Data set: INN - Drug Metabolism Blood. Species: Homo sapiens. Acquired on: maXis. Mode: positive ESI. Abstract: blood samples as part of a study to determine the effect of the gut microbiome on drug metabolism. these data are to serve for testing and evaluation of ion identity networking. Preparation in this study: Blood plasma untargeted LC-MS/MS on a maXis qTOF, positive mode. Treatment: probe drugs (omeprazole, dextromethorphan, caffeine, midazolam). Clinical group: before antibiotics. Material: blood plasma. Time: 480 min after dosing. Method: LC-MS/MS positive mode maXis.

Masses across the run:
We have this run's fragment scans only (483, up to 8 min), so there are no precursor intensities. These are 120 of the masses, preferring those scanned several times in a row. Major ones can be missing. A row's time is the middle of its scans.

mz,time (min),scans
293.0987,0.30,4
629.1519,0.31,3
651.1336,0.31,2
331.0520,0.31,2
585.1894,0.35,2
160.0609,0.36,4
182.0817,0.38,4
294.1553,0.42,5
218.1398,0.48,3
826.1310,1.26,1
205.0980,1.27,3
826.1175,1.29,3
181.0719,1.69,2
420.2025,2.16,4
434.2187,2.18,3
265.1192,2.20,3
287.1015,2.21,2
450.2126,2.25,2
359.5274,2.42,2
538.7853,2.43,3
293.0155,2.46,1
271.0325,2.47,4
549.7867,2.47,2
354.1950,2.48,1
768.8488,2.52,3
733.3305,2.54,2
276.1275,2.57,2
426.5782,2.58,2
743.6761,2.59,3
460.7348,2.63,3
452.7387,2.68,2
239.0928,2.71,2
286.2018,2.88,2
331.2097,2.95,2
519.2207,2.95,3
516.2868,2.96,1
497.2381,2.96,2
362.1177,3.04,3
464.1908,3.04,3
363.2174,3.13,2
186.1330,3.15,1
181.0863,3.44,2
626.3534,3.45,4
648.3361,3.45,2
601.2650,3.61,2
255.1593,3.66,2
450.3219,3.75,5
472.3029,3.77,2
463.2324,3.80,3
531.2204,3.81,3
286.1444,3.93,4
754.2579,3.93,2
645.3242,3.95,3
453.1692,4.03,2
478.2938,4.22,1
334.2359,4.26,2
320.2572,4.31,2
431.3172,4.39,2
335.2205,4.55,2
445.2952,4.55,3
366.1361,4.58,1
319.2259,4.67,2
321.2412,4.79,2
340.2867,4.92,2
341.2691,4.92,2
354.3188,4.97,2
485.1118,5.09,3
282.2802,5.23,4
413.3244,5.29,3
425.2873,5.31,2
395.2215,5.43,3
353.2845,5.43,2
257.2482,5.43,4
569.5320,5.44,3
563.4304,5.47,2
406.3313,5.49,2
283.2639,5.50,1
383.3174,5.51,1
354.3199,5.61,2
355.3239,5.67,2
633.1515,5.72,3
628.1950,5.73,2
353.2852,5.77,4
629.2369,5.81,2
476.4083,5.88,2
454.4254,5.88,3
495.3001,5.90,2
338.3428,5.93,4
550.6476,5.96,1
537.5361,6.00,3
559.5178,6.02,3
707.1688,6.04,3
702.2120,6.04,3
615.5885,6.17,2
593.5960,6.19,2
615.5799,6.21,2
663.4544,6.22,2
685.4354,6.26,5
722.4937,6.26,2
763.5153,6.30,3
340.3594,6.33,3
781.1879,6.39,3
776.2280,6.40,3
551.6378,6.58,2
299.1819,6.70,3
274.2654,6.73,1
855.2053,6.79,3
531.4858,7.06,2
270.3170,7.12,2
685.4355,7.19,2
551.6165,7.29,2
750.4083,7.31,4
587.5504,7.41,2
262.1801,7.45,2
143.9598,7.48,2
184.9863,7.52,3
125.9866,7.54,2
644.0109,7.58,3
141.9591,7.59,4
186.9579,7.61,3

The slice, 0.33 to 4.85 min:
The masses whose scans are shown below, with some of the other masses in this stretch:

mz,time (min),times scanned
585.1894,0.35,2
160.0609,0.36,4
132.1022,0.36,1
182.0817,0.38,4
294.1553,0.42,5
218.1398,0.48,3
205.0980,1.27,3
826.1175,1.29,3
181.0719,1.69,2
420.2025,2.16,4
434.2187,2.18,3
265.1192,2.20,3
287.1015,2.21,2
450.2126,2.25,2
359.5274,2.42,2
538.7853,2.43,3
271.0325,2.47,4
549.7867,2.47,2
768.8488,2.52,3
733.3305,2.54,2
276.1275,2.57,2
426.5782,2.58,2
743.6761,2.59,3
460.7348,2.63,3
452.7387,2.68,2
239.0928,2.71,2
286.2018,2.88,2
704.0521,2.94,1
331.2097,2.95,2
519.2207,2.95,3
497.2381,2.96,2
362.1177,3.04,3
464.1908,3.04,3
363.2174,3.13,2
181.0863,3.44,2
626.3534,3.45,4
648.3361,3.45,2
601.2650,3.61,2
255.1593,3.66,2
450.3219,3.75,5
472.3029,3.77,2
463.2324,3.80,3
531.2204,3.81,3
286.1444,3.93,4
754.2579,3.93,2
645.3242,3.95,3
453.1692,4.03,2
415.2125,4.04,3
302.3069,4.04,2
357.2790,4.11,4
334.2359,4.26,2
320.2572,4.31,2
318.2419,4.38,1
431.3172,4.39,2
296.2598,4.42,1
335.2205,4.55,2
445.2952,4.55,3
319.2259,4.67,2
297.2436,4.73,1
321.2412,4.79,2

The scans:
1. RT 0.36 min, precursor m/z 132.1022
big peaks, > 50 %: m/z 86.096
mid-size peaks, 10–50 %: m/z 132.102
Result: C6H14NO2+; most likely C6H13NO2 as [M+H]+. No structure assigned. Estimated probability 0.99.
Ranked candidates for C6H13NO2 [M+H]+:
  2-(propylamino)propanoic acid, CCCNC(C)C(=O)O 10%
  Leucine, CC(C)CC(N)C(=O)O 9%
  not listed 81%
Annotated peaks:
  m/z 86.096 C5H12N+ loss of CH2O2
  m/z 132.102 precursor

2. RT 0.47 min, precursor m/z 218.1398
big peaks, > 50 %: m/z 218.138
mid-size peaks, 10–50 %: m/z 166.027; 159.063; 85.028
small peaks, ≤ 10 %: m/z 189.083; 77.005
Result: Composition C10H20NO4+; not identified further. Estimated probability 0.92.
Annotated peaks:
  m/z 85.028 C4H5O2+
  m/z 159.063 C7H11O4+ loss of C3H9N
  m/z 218.138 precursor

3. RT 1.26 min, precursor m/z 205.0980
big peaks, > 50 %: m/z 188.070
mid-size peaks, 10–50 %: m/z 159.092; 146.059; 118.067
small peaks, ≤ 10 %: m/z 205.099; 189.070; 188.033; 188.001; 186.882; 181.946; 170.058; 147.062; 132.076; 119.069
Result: Neutral formula C11H12N2O2 ([M+H]+); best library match Tryptophan, SMILES NC(Cc1c[nH]c2ccccc12)C(=O)O. The isomer O=C(O)CNCc1c[nH]c2ccccc12 fits about as well.
Annotated peaks:
  m/z 146.059 C9H8NO+ loss of C2H5NO
  m/z 159.092 C10H11N2+ loss of CH2O2
  m/z 188.070 C11H10NO2+ loss of NH3
  m/z 205.099 precursor

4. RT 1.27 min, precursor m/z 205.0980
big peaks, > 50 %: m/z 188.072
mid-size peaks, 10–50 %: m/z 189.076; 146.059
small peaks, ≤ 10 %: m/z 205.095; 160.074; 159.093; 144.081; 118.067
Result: Neutral formula C11H12N2O2 ([M+H]+); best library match Tryptophan, SMILES NC(Cc1c[nH]c2ccccc12)C(=O)O. Could also be O=C(O)CNCc1c[nH]c2ccccc12.
Annotated peaks:
  m/z 118.067 C8H8N+ loss of C3H5NO2
  m/z 144.081 C10H10N+ loss of CH3NO2
  m/z 146.059 C9H8NO+ loss of C2H5NO
  m/z 159.093 C10H11N2+ loss of CH2O2
  m/z 160.074 C10H10NO+ loss of CH3NO
  m/z 188.072 C11H10NO2+ loss of NH3
  m/z 205.095 precursor

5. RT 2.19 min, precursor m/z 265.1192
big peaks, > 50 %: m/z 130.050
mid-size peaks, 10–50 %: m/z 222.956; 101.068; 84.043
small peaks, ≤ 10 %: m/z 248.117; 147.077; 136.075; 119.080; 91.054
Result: Phenylacetylglutamine, C13H16N2O4, [M+H]+, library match (level 2). SMILES NC(=O)CCC(NC(=O)Cc1ccccc1)C(=O)O. Class: Organic acids and derivatives > Carboxylic acids and derivatives.
Annotated peaks:
  m/z 84.043 C4H6NO+
  m/z 91.054 C7H7+ benzyl/tropylium
  m/z 130.050 C5H8NO3+ from *C(CCC(N)=O)C(=O)O
  m/z 136.075 C8H10NO+ from *NC(=O)Cc1ccccc1
  m/z 147.077 C5H11N2O3+ from *NC(CCC(N)=O)C(=O)O

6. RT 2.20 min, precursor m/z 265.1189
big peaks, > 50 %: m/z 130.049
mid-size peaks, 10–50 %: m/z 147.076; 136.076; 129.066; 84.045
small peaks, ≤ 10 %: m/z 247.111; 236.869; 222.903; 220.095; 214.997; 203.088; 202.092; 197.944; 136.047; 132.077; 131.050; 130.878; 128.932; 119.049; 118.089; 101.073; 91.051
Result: Level 2: Phenylacetylglutamine | C13H16N2O4 | [M+H]+ | NC(=O)CCC(NC(=O)Cc1ccccc1)C(=O)O.
Annotated peaks:
  m/z 84.045 C4H6NO+
  m/z 91.051 C2H7N2O2+
  m/z 101.073 C4H9N2O+
  m/z 129.066 C5H9N2O2+
  m/z 130.049 C5H8NO3+ from *C(CCC(N)=O)C(=O)O
  m/z 136.076 C8H10NO+ from *NC(=O)Cc1ccccc1
  m/z 147.076 C5H11N2O3+ from *NC(CCC(N)=O)C(=O)O

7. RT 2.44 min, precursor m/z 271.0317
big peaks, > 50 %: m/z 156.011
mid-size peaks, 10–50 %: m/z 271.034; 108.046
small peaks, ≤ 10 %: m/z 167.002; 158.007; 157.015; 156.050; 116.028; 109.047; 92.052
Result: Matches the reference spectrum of sulfamethizole. Formula C9H10N4O2S2, ion [M+H]+, structure Cc1nnc(NS(=O)(=O)c2ccc(N)cc2)s1.
Annotated peaks:
  m/z 108.046 C6H6NO+
  m/z 116.028 C3H6N3S+
  m/z 156.011 C6H6NO2S+ from *S(=O)(=O)c1ccc(N)cc1
  m/z 158.007 C6H8NS2+
  m/z 271.034 precursor

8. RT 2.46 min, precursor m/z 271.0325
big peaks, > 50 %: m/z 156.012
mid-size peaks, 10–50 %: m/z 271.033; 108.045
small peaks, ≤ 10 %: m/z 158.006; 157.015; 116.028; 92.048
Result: Level 2: sulfamethizole | C9H10N4O2S2 | [M+H]+ | Cc1nnc(NS(=O)(=O)c2ccc(N)cc2)s1. (Benzenoids / Benzene and substituted derivatives).
Annotated peaks:
  m/z 92.048 C6H6N+ from *c1ccc(N)cc1
  m/z 108.045 C6H6NO+
  m/z 116.028 C3H6N3S+
  m/z 156.012 C6H6NO2S+ from *S(=O)(=O)c1ccc(N)cc1
  m/z 271.033 precursor

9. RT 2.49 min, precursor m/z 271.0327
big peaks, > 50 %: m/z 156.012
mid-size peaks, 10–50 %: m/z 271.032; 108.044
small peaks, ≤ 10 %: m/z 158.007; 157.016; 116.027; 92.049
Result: [M+H]+ of sulfamethizole (C9H10N4O2S2); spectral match. Cc1nnc(NS(=O)(=O)c2ccc(N)cc2)s1.
Annotated peaks:
  m/z 92.049 C6H6N+ from *c1ccc(N)cc1
  m/z 108.044 C6H6NO+
  m/z 116.027 C3H6N3S+
  m/z 156.012 C6H6NO2S+ from *S(=O)(=O)c1ccc(N)cc1
  m/z 271.032 precursor

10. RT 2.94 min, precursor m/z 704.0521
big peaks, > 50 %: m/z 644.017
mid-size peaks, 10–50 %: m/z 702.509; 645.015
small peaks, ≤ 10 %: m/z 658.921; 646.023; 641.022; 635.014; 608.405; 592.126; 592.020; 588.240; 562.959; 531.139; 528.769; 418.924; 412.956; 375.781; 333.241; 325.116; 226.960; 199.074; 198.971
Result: Ion C18H21F3N3O23+; neutral C18H20F3N3O23, RDBE 9; structure open.
Annotated peaks:
  m/z 226.960 C3FN2O9+
  m/z 645.015 C16H16F3N2O22+ loss of C2H5NO

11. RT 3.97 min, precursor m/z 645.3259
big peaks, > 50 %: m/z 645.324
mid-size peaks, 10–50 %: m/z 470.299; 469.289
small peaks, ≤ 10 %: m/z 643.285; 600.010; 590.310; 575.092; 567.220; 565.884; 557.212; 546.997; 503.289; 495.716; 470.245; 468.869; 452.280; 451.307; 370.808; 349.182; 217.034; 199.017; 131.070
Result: Tentative composition C33H50NaO11+. Estimated probability 0.78.
Annotated peaks:
  m/z 131.070 C6H11O3+
  m/z 469.289 C27H42NaO5+
  m/z 503.289 C25H43O10+
  m/z 645.324 precursor

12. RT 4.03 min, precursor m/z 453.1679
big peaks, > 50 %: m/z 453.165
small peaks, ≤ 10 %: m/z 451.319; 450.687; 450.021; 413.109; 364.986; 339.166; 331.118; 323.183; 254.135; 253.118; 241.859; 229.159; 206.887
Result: Tentative composition C24H30KO6+. This ion alone may not settle the call.

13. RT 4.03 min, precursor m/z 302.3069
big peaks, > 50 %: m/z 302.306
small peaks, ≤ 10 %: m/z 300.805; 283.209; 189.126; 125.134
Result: Tentative composition C18H40NO2+.

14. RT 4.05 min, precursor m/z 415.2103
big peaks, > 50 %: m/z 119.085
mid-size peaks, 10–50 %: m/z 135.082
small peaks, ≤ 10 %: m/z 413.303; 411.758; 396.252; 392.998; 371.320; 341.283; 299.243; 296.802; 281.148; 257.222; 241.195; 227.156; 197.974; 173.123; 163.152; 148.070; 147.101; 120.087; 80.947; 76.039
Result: C24H31O6+; most likely C24H30O6 as [M+H]+. No structure assigned. A better scan would help confirm this. Estimated probability 0.71.
Annotated peaks:
  m/z 119.085 C9H11+
  m/z 147.101 C7H15O3+
  m/z 241.195 C18H25+

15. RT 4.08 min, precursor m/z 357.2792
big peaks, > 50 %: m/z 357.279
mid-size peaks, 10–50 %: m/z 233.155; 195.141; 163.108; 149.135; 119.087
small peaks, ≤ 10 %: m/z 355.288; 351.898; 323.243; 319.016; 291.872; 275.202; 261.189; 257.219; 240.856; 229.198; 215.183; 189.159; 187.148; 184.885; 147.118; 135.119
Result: Tentative composition C24H37O2+.

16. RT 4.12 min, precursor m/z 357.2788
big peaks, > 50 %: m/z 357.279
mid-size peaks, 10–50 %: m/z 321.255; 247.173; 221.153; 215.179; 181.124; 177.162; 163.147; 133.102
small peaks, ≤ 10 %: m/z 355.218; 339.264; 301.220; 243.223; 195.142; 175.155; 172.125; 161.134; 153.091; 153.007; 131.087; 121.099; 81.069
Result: Tentative composition C24H37O2+. Estimated probability 0.80.
Annotated peaks:
  m/z 81.069 C6H9+
  m/z 131.087 C10H11+
  m/z 133.102 C10H13+
  m/z 153.091 C9H13O2+
  m/z 161.134 C12H17+
  m/z 163.147 C12H19+
  m/z 177.162 C13H21+
  m/z 181.124 C11H17O2+
  m/z 215.179 C16H23+
  m/z 221.153 C14H21O2+
  m/z 321.255 C24H33+ loss of 2 H2O
  m/z 339.264 C24H35O+ loss of H2O
  m/z 357.279 precursor

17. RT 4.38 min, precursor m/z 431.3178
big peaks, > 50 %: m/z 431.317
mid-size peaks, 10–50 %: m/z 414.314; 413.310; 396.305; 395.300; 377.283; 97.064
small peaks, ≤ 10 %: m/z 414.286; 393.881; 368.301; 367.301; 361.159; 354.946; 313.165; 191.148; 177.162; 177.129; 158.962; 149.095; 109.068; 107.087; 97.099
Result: Tentative composition C27H43O4+.

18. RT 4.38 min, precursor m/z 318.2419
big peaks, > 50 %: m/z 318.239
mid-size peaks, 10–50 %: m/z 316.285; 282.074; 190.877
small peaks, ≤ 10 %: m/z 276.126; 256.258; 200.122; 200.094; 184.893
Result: Tentative composition C18H33NNaO2+. This ion alone may not settle the call.

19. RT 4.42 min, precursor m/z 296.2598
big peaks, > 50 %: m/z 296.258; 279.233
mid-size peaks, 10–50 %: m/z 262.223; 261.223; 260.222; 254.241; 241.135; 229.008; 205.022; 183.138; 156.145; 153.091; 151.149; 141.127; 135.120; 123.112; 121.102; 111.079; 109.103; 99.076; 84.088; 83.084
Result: Composition C18H34NO2+; not identified further. Estimated probability 0.92.
Annotated peaks:
  m/z 83.084 C6H11+
  m/z 111.079 C7H11O+
  m/z 121.102 C9H13+
  m/z 141.127 C9H17O+
  m/z 151.149 C11H19+
  m/z 153.091 C9H13O2+
  m/z 183.138 C11H19O2+
  m/z 261.223 C18H29O+ loss of H2O + NH3
  m/z 279.233 C18H31O2+ loss of NH3
  m/z 296.258 precursor

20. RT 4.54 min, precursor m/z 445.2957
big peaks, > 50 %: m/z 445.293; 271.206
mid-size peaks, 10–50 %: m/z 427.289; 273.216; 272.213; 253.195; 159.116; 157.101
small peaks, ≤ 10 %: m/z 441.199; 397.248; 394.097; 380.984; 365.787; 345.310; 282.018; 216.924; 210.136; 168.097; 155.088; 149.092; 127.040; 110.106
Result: Tentative composition C27H41O5+. Estimated probability 0.80.
Annotated peaks:
  m/z 127.040 C6H7O3+
  m/z 157.101 C12H13+
  m/z 159.116 C12H15+
  m/z 253.195 C19H25+
  m/z 271.206 C19H27O+
  m/z 427.289 C27H39O4+ loss of H2O
  m/z 445.293 precursor

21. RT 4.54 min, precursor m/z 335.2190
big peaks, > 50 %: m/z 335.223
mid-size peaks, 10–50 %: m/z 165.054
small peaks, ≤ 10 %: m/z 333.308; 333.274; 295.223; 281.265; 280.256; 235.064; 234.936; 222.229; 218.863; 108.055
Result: Tentative composition C18H32NaO4+. A better scan would help confirm this.

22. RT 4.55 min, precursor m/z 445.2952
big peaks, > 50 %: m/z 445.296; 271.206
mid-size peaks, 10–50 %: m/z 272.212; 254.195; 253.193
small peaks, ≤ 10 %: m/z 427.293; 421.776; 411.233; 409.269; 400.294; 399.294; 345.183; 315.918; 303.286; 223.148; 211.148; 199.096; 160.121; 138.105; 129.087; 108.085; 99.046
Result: C27H41O5+; most likely C27H40O5 as [M+H]+. No structure assigned. Estimated probability 0.92. Likely class: Steroids and steroid derivatives.
Annotated peaks:
  m/z 253.193 C19H25+
  m/z 271.206 C19H27O+
  m/z 445.296 precursor

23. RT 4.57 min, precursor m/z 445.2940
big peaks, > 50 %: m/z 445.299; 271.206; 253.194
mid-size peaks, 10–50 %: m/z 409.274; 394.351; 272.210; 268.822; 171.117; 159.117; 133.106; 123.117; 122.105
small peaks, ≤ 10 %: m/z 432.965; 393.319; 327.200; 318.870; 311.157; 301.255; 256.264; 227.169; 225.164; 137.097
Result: Tentative composition C27H41O5+. Estimated probability 0.55.
Annotated peaks:
  m/z 123.117 C9H15+
  m/z 137.097 C9H13O+
  m/z 159.117 C12H15+
  m/z 171.117 C13H15+
  m/z 225.164 C17H21+
  m/z 253.194 C19H25+
  m/z 271.206 C19H27O+
  m/z 301.255 C21H33O+
  m/z 409.274 C27H37O3+ loss of 2 H2O
  m/z 445.299 precursor

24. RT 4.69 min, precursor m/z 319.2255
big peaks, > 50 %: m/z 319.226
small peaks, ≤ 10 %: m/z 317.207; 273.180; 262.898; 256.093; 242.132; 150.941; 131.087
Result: Tentative composition C20H31O3+. A better scan would help confirm this.

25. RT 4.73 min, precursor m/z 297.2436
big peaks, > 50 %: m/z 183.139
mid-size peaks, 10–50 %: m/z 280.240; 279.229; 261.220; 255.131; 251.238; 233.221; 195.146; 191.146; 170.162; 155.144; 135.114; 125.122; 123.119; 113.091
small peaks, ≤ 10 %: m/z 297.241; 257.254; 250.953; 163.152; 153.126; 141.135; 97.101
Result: Tentative composition C18H33O3+. Estimated probability 0.84.
Annotated peaks:
  m/z 97.101 C7H13+
  m/z 153.126 C10H17O+
  m/z 155.144 C10H19O+
  m/z 183.139 C11H19O2+
  m/z 251.238 C17H31O+ loss of CH2O2
  m/z 261.220 C18H29O+ loss of 2 H2O
  m/z 279.229 C18H31O2+ loss of H2O
  m/z 297.241 precursor

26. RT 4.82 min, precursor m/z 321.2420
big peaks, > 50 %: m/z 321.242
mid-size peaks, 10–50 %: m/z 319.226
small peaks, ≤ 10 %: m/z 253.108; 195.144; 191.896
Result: Composition C20H33O3+; not identified further. A better scan would help confirm this.

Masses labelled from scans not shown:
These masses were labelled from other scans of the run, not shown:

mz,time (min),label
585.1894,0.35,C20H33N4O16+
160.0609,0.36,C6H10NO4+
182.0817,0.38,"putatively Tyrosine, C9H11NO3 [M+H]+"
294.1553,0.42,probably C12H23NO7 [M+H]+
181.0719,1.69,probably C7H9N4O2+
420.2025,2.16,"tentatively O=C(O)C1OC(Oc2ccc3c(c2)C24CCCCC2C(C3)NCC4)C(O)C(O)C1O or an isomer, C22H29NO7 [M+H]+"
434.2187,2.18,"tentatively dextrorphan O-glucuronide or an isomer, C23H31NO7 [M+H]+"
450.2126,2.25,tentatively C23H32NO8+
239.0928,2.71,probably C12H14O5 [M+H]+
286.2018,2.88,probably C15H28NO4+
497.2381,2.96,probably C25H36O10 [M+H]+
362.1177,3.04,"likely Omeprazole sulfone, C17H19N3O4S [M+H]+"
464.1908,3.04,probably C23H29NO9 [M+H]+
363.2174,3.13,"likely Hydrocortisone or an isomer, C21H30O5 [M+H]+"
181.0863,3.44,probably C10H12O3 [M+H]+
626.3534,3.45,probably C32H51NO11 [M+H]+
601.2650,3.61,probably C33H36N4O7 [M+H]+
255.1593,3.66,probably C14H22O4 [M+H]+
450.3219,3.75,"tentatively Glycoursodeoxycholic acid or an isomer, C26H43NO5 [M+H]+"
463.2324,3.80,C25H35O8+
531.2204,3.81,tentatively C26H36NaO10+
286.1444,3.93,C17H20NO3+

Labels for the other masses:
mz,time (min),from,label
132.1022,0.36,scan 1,probably C6H13NO2 [M+H]+
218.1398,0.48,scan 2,C10H20NO4+
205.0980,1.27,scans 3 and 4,"putatively Tryptophan or an isomer, C11H12N2O2 [M+H]+"
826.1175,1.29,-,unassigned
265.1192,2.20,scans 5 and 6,"putatively Phenylacetylglutamine, C13H16N2O4 [M+H]+"
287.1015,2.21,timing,probably [M+Na]+ of the molecule that gives 265.1192 (putatively Phenylacetylglutamine)
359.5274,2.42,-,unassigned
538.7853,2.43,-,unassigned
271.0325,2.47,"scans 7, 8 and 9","putatively sulfamethizole, C9H10N4O2S2 [M+H]+, often an added standard"
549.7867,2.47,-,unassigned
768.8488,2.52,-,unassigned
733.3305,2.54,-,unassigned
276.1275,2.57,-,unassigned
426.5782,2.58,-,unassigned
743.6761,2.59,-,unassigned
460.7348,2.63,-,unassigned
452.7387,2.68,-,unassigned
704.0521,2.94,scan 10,C18H21F3N3O23+
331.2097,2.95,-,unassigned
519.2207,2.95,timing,probably [M+Na]+ of the molecule that gives 497.2381 (C25H36O10)
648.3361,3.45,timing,probably [M+Na]+ of the molecule that gives 626.3534 (C32H51NO11)
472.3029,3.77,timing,probably [M+Na]+ of the molecule that gives 450.3219 (tentatively Glycoursodeoxycholic acid or an isomer)
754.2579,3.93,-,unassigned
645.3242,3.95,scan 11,tentatively C33H50NaO11+
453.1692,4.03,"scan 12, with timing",probably [M+K]+ of the molecule that gives 415.2125 (C24H30O6)
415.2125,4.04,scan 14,probably C24H30O6 [M+H]+
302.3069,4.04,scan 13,tentatively C18H40NO2+
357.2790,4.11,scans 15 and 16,tentatively C24H37O2+
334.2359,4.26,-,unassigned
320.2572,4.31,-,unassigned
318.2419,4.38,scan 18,tentatively C18H33NNaO2+
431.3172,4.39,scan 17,tentatively C27H43O4+
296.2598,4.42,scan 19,C18H34NO2+
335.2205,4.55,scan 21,tentatively C18H32NaO4+
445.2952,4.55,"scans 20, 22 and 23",probably C27H40O5 [M+H]+
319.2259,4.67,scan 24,tentatively C20H31O3+
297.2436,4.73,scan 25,tentatively C18H33O3+
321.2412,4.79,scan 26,probably C20H33O3+

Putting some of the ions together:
- At 2.20 min, 2 masses probably come from one molecule, putatively Phenylacetylglutamine (C13H16N2O4): 265.1192 [M+H]+ and 287.1015 [M+Na]+.
- At 2.96 min, 2 masses probably come from one molecule, C25H36O10: 497.2381 [M+H]+ and 519.2207 [M+Na]+.
- At 3.45 min, 2 masses probably come from one molecule, C32H51NO11: 626.3534 [M+H]+ and 648.3361 [M+Na]+.
- At 3.75 min, 2 masses probably come from one molecule, tentatively Glycoursodeoxycholic acid or an isomer (C26H43NO5): 450.3219 [M+H]+ and 472.3029 [M+Na]+.
- At 4.04 min, 2 masses probably come from one molecule, C24H30O6: 415.2125 [M+H]+ and 453.1692 [M+K]+.